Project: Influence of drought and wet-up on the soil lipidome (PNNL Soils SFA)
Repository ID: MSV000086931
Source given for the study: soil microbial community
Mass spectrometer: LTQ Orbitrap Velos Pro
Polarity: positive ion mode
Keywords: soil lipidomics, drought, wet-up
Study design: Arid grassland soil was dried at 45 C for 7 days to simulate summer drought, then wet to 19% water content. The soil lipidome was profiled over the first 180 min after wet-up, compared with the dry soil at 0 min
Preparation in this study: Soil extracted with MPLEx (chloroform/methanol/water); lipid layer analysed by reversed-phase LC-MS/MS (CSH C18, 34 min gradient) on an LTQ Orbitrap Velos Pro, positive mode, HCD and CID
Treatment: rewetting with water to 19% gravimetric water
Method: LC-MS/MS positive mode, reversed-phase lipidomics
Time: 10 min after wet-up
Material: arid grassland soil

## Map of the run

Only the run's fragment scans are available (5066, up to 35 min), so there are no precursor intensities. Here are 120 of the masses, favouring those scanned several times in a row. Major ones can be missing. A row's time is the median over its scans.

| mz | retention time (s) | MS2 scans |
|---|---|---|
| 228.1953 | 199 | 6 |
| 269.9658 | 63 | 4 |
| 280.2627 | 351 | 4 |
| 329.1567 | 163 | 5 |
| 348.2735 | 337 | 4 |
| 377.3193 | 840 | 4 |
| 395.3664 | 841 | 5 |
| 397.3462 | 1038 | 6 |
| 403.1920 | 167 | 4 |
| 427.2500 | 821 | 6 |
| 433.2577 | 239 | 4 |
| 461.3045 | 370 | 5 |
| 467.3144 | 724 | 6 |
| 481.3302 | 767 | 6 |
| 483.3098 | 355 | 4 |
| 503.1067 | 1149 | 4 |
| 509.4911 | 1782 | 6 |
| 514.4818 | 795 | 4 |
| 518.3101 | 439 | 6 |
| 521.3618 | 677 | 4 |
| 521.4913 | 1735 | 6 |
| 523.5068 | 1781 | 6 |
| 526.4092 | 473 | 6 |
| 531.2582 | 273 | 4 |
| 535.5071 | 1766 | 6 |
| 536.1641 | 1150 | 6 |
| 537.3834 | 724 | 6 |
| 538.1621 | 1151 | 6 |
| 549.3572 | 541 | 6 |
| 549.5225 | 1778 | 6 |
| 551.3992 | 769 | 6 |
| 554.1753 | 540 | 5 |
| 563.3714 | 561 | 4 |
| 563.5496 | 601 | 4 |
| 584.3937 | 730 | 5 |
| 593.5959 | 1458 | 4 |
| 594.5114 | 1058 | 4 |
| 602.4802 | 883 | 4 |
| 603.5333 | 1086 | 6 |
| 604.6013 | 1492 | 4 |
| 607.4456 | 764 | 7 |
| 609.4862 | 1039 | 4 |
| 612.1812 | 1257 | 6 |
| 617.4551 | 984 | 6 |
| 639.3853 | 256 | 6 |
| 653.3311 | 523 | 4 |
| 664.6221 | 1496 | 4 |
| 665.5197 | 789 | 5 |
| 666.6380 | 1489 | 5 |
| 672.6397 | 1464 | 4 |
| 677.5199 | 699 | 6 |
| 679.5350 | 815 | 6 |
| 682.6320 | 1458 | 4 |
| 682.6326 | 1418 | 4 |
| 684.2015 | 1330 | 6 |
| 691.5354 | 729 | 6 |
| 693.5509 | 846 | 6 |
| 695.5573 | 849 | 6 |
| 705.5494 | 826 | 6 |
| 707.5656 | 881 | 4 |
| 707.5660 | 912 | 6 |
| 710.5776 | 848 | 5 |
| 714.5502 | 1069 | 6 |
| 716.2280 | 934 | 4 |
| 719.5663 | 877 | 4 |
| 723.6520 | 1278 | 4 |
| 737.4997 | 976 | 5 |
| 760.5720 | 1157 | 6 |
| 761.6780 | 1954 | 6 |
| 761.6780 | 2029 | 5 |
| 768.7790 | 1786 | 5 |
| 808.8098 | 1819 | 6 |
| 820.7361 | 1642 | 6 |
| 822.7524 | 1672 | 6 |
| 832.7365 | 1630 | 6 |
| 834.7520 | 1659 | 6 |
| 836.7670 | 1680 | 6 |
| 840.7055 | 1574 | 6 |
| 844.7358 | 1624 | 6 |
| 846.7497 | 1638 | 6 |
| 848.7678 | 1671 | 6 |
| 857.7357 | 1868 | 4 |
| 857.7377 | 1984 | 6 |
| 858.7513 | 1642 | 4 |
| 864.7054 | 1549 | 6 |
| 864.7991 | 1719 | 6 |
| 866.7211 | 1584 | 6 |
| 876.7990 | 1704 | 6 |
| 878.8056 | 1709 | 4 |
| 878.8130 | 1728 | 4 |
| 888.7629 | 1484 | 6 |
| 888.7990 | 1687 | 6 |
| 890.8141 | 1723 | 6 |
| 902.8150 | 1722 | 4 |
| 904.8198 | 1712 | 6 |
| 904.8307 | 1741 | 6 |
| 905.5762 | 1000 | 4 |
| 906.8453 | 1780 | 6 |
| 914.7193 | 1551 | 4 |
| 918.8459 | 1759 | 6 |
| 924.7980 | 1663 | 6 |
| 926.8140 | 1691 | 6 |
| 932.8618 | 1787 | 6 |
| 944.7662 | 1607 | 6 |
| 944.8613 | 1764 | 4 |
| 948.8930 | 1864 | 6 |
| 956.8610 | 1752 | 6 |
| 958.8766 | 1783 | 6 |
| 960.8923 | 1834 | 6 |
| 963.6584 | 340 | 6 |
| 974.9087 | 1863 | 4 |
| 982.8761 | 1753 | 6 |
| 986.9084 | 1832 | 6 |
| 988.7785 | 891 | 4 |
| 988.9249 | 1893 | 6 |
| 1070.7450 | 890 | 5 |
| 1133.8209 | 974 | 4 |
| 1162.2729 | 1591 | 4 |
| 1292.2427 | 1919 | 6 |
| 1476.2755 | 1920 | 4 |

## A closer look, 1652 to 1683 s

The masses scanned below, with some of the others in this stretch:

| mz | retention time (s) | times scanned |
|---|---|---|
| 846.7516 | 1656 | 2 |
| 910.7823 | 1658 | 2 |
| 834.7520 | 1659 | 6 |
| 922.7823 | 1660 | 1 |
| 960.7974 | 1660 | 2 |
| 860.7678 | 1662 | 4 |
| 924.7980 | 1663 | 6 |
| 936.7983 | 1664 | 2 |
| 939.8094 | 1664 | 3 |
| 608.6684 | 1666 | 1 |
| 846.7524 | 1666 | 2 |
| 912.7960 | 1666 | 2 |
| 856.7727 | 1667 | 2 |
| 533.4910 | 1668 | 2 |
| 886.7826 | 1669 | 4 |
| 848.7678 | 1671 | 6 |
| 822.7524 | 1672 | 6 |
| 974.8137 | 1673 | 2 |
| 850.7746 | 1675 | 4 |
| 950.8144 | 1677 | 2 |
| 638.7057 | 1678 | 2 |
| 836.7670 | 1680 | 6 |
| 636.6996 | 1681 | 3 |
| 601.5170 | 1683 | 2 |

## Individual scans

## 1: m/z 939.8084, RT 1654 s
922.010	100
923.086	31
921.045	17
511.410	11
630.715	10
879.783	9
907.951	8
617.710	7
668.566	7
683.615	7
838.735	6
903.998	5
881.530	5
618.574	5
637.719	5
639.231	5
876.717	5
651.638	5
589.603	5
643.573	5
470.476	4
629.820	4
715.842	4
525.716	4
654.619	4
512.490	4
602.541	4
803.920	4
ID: Ion formula probably C59H107N2O6+. Another ion of the same compound would help confirm this.

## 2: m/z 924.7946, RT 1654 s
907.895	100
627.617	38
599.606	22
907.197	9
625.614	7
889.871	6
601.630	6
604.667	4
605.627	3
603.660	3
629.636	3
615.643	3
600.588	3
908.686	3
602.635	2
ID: Ion formula probably C59H106NO6+. This scan alone may not settle the call. Some main peaks are unassigned, so the spectrum may be mixed.

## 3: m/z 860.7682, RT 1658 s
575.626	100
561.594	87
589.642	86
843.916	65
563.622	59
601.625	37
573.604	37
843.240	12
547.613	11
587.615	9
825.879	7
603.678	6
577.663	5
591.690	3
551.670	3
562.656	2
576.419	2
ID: Ion formula probably C54H102NO6+.

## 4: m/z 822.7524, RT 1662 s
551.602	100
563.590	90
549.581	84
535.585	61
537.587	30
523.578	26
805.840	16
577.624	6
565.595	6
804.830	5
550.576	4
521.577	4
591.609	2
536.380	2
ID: Ion formula probably C51H100NO6+.

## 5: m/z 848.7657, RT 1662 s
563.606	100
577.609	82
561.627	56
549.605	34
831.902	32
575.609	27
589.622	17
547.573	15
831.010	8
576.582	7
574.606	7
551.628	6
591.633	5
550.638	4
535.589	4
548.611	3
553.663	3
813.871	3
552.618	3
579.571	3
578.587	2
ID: The ion is C53H102NO6+. This scan alone may not settle the call.

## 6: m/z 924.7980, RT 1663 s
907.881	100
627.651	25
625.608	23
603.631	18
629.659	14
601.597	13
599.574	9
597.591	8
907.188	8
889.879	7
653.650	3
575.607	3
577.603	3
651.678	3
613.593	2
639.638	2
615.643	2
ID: Ion formula probably C59H106NO6+.

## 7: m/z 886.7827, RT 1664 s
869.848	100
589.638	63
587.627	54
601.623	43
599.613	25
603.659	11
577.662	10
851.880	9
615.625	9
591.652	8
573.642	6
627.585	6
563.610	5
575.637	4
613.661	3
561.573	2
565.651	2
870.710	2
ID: Ion formula probably C56H104NO6+. Some main peaks are unassigned, so the spectrum may be mixed.

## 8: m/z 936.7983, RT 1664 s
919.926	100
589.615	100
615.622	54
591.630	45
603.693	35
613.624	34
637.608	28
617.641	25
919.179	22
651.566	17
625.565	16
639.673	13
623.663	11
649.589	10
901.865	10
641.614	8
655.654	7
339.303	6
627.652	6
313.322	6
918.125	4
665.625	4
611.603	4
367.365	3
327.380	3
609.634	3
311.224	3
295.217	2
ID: Ion formula probably C60H106NO6+.

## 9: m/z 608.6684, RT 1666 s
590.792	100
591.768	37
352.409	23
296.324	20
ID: Ion formula probably C41H86NO+.

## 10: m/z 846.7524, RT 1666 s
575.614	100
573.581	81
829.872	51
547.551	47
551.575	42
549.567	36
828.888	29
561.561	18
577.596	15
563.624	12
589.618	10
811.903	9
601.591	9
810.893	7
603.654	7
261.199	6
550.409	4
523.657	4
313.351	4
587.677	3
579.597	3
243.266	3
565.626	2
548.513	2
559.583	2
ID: Peaks explained: 561.561 C38H73O2+, 551.575 C37H75O2+. Ion formula probably C53H100NO6+.

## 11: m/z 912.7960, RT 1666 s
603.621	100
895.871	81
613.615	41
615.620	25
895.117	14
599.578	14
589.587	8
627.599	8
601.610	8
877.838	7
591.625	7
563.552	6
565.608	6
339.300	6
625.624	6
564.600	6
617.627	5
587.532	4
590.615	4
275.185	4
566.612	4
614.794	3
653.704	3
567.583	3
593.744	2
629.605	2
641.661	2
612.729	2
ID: Ion formula probably C58H106NO6+. This scan alone may not settle the call.

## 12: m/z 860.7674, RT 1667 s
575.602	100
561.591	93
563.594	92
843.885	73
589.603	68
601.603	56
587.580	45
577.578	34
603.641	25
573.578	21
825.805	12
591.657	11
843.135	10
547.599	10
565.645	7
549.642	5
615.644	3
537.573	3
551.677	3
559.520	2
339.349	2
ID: Ion formula probably C54H102NO6+.

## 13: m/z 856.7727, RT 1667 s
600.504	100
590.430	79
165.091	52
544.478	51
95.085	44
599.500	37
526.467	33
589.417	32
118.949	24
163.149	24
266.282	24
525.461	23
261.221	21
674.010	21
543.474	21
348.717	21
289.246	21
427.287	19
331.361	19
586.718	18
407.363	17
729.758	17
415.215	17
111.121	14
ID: Ion formula probably C55H102NO5+. This scan alone may not settle the call.

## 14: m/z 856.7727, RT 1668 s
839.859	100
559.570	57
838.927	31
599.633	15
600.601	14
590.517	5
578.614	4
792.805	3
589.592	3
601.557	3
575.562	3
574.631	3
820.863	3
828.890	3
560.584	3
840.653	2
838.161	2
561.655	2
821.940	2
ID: Ion formula probably C55H102NO5+. This scan alone may not settle the call.

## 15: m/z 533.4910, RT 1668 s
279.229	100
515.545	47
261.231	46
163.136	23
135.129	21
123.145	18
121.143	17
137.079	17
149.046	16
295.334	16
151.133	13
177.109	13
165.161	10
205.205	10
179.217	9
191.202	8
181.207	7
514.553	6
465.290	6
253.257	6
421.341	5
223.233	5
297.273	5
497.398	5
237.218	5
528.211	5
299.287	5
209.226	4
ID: Ion formula probably C35H65O3+. This scan alone may not settle the call.

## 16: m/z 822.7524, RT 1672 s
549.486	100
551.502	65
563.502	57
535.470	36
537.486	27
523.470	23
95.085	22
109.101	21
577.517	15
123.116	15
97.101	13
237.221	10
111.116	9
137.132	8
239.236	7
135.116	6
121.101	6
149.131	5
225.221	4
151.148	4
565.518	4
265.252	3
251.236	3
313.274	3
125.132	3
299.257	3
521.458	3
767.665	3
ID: Level 3: TG 48:1 | C51H96O6 | [M+NH4]+. Only the total of carbons and double bonds is known.

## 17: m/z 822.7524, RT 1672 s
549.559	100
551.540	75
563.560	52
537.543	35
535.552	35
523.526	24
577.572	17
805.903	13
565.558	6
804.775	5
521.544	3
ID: The ion is C51H100NO6+.

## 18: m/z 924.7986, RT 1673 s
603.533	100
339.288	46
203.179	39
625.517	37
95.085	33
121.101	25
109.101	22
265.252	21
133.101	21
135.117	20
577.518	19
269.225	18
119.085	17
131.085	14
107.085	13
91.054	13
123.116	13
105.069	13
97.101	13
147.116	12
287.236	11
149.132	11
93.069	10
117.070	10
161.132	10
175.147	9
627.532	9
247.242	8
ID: [M+NH4]+ of TG 56:6, C59H102O6 (rule-based lipid annotation).

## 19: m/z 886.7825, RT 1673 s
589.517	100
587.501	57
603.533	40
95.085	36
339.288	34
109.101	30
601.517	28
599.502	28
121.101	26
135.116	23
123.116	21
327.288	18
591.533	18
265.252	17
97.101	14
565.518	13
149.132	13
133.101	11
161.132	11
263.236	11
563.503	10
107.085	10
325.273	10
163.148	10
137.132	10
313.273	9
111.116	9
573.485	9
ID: Level 3: TG 53:4 | C56H100O6 | [M+NH4]+. Sum composition; the individual chains are not resolved.

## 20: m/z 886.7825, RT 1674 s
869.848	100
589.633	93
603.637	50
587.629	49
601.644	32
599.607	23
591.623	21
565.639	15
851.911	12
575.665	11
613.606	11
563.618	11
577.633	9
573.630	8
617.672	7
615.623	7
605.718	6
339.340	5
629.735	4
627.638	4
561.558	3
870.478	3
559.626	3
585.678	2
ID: Ion formula probably C56H104NO6+.

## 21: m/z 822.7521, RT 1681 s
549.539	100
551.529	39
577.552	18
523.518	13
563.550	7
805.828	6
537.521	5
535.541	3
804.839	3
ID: The ion is C51H100NO6+. This scan alone may not settle the call. Some main peaks are unassigned, so the spectrum may be mixed.

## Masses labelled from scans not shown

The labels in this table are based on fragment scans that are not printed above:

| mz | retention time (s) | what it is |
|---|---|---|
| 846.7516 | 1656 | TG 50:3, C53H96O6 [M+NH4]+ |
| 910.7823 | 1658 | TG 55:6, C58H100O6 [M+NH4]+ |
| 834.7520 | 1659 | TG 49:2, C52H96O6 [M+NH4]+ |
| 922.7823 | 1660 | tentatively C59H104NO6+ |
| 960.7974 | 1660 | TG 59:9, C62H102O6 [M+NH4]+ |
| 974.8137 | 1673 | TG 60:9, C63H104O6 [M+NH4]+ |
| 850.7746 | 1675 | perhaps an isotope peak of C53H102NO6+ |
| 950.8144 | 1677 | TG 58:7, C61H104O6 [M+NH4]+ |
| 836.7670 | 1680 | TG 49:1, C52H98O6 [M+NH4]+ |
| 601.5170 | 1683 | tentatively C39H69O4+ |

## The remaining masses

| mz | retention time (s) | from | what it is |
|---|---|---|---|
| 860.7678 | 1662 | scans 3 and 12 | tentatively C54H102NO6+ |
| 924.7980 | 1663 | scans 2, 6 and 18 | TG 56:6, C59H102O6 [M+NH4]+ |
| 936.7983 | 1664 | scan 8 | tentatively C60H106NO6+ |
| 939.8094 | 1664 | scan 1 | tentatively C59H107N2O6+ |
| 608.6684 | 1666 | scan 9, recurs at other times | tentatively C41H86NO+ (perhaps background, or a peak's tail) |
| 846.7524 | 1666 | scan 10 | tentatively C53H100NO6+ |
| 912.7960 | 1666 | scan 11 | tentatively C58H106NO6+ |
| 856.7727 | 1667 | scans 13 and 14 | tentatively C55H102NO5+ |
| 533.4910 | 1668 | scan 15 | tentatively C35H65O3+ |
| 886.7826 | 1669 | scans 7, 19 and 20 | TG 53:4, C56H100O6 [M+NH4]+ |
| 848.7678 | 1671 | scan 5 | probably C53H102NO6+ |
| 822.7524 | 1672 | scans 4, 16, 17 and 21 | TG 48:1, C51H96O6 [M+NH4]+ |
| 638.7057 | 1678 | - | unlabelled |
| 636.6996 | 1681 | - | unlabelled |